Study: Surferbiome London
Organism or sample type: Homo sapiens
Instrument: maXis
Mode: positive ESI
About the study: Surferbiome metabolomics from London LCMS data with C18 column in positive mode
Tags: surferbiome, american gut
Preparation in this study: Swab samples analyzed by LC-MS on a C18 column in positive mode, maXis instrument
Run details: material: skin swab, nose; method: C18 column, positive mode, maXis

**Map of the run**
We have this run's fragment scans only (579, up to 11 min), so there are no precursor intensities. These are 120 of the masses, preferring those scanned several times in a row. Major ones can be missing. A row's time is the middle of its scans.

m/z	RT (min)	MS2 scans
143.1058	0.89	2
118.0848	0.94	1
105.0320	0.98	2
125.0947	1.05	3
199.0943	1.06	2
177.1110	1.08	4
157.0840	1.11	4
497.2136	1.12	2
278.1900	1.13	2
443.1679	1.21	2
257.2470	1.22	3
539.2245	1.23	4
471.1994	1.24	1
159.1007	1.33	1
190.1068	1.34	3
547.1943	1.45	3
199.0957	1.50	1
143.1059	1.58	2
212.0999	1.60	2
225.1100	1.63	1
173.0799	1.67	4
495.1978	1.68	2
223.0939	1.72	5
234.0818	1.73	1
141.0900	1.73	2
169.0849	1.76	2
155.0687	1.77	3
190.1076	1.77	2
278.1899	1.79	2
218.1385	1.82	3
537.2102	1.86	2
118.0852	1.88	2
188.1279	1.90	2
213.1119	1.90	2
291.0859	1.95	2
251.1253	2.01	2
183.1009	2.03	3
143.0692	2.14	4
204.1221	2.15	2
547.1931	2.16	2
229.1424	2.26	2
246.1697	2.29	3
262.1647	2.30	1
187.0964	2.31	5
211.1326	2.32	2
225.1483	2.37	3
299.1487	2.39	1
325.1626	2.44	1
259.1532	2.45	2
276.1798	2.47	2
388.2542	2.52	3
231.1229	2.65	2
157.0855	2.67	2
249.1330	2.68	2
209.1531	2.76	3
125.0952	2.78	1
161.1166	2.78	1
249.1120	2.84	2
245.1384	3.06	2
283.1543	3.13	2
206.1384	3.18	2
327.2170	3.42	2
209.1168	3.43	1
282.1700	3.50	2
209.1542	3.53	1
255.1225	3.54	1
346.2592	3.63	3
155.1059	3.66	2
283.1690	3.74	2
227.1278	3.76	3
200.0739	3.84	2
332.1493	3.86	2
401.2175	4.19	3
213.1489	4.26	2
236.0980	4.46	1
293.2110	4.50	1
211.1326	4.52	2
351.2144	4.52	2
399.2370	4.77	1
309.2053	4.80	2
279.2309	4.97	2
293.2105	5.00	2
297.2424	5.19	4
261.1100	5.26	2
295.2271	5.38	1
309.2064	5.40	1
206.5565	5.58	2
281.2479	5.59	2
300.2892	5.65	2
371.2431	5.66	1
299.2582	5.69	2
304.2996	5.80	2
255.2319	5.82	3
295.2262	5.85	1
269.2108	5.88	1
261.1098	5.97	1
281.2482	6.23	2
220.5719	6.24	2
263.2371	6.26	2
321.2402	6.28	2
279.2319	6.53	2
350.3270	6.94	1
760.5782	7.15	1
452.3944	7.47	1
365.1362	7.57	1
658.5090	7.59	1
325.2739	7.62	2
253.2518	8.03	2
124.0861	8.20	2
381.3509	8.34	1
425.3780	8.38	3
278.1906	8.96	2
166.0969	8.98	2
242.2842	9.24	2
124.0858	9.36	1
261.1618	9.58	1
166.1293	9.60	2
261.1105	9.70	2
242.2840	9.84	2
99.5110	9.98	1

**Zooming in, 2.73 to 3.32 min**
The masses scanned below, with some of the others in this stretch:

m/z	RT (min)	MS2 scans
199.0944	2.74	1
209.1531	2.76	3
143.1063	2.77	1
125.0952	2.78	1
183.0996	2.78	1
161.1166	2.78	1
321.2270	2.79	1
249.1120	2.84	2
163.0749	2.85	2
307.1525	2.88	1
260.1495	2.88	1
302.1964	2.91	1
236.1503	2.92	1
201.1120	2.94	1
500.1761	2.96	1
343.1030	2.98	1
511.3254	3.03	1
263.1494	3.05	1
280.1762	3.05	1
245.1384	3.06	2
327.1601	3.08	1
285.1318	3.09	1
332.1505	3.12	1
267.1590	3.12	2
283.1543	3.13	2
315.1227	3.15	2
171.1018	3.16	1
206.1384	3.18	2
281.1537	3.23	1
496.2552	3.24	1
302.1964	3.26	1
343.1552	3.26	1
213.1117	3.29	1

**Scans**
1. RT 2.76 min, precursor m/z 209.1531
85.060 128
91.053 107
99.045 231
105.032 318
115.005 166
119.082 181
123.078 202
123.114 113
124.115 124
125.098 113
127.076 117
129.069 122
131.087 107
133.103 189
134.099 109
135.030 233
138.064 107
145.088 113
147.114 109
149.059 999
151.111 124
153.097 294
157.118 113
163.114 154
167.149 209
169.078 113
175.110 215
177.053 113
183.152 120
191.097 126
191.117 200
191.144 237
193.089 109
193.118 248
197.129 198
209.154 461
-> Ion formula probably C13H21O2+. Much of the strong signal is not assigned to this ion.

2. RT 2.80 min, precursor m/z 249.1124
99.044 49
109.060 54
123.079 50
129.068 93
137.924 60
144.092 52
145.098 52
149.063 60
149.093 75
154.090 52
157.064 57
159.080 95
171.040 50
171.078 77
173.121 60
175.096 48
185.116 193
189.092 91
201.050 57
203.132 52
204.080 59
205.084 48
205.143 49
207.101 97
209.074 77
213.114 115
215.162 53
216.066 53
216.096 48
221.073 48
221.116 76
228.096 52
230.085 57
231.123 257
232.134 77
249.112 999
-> Ion formula probably C14H17O4+.

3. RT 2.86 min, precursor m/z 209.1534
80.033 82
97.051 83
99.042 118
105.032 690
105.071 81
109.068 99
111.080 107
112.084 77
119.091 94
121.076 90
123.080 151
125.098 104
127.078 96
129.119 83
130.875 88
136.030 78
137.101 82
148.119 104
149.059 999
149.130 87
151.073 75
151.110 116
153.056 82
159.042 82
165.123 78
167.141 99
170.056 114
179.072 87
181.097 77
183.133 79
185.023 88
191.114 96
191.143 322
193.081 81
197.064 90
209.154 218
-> Ion formula probably C13H21O2+. Much of the strong signal is not assigned to this ion.

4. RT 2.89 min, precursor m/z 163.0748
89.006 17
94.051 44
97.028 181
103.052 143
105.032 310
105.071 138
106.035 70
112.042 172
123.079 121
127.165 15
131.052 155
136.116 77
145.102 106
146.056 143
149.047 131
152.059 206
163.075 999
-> Ion formula probably C10H11O2+. This scan alone may not settle the call.

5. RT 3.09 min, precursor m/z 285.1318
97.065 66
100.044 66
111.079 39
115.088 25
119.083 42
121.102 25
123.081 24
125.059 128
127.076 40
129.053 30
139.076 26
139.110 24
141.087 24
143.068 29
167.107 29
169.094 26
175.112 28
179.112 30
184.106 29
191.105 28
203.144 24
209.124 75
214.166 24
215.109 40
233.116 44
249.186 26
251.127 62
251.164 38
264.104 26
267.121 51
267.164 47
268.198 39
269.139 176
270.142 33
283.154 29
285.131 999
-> Ion formula probably C12H22NaO6+. Another ion of the same compound would help confirm this.

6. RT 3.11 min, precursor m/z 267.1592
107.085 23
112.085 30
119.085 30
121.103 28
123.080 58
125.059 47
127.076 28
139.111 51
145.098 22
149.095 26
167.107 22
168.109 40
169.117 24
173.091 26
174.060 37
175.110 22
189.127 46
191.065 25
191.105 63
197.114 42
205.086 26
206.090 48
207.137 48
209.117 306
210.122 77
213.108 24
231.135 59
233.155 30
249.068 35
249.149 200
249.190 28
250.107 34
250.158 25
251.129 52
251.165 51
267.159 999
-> C15H23O4+; most likely C15H22O4 as [M+H]+. No structure assigned. Estimated probability 0.81.
Assigned peaks: 107.085 = C8H11+ (C7H12O4 lost); 119.085 = C9H11+ (C6H12O4 lost); 123.080 = C8H11O+ (C7H12O3 lost); 125.059 = C7H9O2+ (C8H14O2 lost); 139.111 = C9H15O+ (C6H8O3 lost); 149.095 = C10H13O+ (C5H10O3 lost); 167.107 = C10H15O2+ (C5H8O2 lost); 189.127 = C13H17O+ (C2H6O3 lost); 191.105 = C12H15O2+ (C3H8O2 lost); 205.086 = C12H13O3+; 207.137 = C13H19O2+ (C2H4O2 lost); 209.117 = C12H17O3+ (C3H6O lost); 249.149 = C15H21O3+ (H2O lost); 267.159 = C15H23O4+ (precursor)
Possible structures for C15H22O4 [M+H]+ (probability): CC1=COC2OC3(C)CCC4C(C)CCC1C24OO3, p=0.22; C=C1C(O)OC2OC3(C)CCC4C(C)CCC1C24O3, p=0.06; other, p=0.72

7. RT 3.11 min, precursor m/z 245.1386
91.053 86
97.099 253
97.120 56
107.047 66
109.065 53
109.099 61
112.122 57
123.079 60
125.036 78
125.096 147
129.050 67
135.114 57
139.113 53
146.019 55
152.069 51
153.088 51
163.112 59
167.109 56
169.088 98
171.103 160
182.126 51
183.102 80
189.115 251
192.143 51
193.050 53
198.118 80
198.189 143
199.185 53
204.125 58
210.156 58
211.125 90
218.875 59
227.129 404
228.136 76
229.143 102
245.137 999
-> Ion formula probably C12H21O5+.

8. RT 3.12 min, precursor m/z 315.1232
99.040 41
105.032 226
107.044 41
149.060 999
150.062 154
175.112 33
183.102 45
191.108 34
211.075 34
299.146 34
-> [M+H]+ of C18H18O5, probably Diethylene glycol dibenzoate, O=C(OCCOCCOC(=O)c1ccccc1)c1ccccc1. Estimated probability 0.84. Likely class: Benzene and substituted derivatives. This scan alone may not settle the call.
Assigned peaks: 149.060 = C9H9O2+ (C9H10O3 lost); 183.102 = C10H15O3+ (C8H4O2 lost)
Possible structures for C18H18O5 [M+H]+ (probability): Diethylene glycol dibenzoate, O=C(OCCOCCOC(=O)c1ccccc1)c1ccccc1, p=0.84; other, p=0.16

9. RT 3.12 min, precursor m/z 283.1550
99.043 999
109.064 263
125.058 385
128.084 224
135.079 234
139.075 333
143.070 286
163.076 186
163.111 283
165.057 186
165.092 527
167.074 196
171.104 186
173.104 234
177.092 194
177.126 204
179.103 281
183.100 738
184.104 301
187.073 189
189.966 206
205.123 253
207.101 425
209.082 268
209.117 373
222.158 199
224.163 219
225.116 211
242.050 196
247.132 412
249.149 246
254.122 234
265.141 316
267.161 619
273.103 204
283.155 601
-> Ion formula probably C15H23O5+.

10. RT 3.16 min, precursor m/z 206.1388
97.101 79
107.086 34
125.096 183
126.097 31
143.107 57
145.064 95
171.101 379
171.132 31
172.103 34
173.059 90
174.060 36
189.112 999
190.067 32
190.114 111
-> [M+NH4]+ of C9H16O4, probably Azelaic acid, O=C(O)CCCCCCCC(=O)O. This scan alone may not settle the call. Estimated probability 0.80.
Assigned peaks: 97.101 = C7H13+ (C2H7NO4 lost); 125.096 = C8H13O+; 143.107 = C8H15O2+ (CH5NO2 lost); 171.101 = C9H15O3+ (H2O + NH3 lost); 189.112 = C9H17O4+ (NH3 lost)
Possible structures for C9H16O4 [M+NH4]+ (probability): Azelaic acid, O=C(O)CCCCCCCC(=O)O, p=0.80; other, p=0.20

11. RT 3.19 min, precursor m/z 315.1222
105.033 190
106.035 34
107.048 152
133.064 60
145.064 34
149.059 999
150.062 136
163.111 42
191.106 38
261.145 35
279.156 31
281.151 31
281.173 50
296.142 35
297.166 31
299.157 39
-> [M+H]+ of C18H18O5, probably Diethylene glycol dibenzoate, O=C(OCCOCCOC(=O)c1ccccc1)c1ccccc1. Estimated probability 0.86.
Assigned peaks: 105.033 = C7H5O+ benzoyl; 107.048 = C7H7O+; 133.064 = C9H9O+ (C9H10O4 lost); 149.059 = C9H9O2+ (C9H10O3 lost); 163.111 = C11H15O+ (C7H4O4 lost)
Possible structures for C18H18O5 [M+H]+ (probability): Diethylene glycol dibenzoate, O=C(OCCOCCOC(=O)c1ccccc1)c1ccccc1, p=0.86; other, p=0.14

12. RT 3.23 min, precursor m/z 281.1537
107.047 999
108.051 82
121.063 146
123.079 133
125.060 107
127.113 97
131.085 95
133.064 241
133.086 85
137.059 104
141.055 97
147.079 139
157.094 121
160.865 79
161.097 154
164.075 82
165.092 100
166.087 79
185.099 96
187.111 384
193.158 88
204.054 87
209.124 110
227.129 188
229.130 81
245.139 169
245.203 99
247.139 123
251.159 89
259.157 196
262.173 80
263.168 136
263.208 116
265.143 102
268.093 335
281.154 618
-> The ion is C19H21O2+. This scan alone may not settle the call. Much of the strong signal is not assigned to this ion.

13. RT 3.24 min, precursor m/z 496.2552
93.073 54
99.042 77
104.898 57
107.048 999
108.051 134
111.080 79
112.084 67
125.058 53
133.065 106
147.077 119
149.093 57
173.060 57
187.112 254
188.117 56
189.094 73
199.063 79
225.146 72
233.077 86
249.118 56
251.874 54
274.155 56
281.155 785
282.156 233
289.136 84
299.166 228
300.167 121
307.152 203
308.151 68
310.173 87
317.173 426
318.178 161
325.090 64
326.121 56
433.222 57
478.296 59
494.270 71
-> The ion is C25H38NO9+. Estimated probability 0.95.
Assigned peaks: 107.048 = C7H7O+; 111.080 = C7H11O+; 125.058 = C7H9O2+; 133.065 = C9H9O+; 299.166 = C22H21N+•; 307.152 = C17H23O5+ (C8H15NO4 lost); 317.173 = C19H25O4+ (C6H13NO5 lost); 325.090 = C15H17O8+ (C10H21NO lost); 326.121 = C15H20NO7+ (C10H18O2 lost); 433.222 = C24H33O7+ (CH5NO2 lost)

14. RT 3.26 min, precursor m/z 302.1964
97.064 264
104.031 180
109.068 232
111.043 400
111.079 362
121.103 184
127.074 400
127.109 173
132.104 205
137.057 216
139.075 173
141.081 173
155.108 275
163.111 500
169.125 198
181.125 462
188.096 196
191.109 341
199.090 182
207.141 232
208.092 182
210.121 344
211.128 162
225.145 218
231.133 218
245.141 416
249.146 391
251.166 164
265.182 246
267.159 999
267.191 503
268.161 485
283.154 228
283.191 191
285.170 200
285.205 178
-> The ion is C15H28NO5+. Much of the strong signal is not assigned to this ion.

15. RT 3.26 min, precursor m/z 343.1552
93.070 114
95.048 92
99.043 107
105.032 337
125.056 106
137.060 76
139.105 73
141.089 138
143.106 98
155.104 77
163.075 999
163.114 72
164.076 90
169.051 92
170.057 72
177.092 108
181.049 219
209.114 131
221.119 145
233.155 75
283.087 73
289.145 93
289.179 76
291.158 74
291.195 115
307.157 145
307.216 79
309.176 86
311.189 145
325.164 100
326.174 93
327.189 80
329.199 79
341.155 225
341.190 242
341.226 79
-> [M+H]+ of C20H22O5; best candidate, uncertain: Di(propylene glycol) dibenzoate, CC(COCC(C)OC(=O)c1ccccc1)OC(=O)c1ccccc1. Estimated probability 0.54.
Assigned peaks: 93.070 = C7H9+; 95.048 = C6H7O+; 99.043 = C5H7O2+; 105.032 = C7H5O+; 137.060 = C8H9O2+; 143.106 = C8H15O2+; 163.075 = C10H11O2+ (C10H12O3 lost); 181.049 = C9H9O4+ (C11H14O lost)
Possible structures for C20H22O5 [M+H]+ (probability): Di(propylene glycol) dibenzoate, CC(COCC(C)OC(=O)c1ccccc1)OC(=O)c1ccccc1, p=0.54; 2-(2-benzoyloxypropoxy)propyl benzoate, CC(COC(=O)c1ccccc1)OCC(C)OC(=O)c1ccccc1, p=0.12; other, p=0.34

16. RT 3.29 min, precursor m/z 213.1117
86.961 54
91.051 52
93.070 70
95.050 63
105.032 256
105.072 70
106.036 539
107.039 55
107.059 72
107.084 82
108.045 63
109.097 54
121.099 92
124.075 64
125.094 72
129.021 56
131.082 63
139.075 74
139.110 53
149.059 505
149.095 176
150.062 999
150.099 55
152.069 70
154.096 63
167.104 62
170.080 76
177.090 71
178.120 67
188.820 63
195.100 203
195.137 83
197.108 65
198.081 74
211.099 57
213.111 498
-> Ion formula probably C11H17O4+. The call may need more than this one scan. Much of the strong signal is not assigned to this ion.

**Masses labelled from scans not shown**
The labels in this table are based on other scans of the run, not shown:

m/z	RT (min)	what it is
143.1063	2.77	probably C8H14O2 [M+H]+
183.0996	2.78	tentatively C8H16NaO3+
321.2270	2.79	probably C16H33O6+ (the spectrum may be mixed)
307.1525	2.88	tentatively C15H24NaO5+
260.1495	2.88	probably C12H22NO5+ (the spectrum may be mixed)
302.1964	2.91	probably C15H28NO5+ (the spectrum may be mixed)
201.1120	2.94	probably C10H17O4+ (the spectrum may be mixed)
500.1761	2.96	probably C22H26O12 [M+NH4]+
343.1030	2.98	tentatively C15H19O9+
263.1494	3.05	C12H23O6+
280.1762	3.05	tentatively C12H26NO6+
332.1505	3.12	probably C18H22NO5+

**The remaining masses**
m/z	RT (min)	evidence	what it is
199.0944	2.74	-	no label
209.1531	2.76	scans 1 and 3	tentatively C13H21O2+ (the spectrum may be mixed)
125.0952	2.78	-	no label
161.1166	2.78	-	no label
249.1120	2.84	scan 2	tentatively C14H17O4+
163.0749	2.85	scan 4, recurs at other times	tentatively C10H11O2+ (perhaps background, or a peak's tail)
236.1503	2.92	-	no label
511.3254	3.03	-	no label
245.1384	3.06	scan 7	tentatively C12H21O5+
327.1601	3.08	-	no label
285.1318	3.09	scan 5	tentatively C12H22NaO6+
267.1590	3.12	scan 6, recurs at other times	probably C15H22O4 [M+H]+ (perhaps background, or a peak's tail)
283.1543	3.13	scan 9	tentatively C15H23O5+
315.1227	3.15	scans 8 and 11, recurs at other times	likely Diethylene glycol dibenzoate, C18H18O5 [M+H]+, usually a lab contaminant (perhaps background, or a peak's tail)
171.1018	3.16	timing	probably [M+H-H2O]+ of the molecule that gives 206.1384 (likely Azelaic acid)
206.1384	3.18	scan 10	likely Azelaic acid, C9H16O4 [M+NH4]+
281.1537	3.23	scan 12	probably C19H21O2+ (the spectrum may be mixed)
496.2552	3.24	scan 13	C25H38NO9+
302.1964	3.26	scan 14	probably C15H28NO5+ (the spectrum may be mixed)
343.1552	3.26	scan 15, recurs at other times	tentatively Di(propylene glycol) dibenzoate, C20H22O5 [M+H]+, usually a lab contaminant (perhaps background, or a peak's tail)
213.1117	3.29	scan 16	tentatively C11H17O4+ (the spectrum may be mixed)

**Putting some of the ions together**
- At 3.18 min, 2 masses probably come from one molecule, likely Azelaic acid (C9H16O4): 206.1384 [M+NH4]+ and 171.1018 [M+H-H2O]+.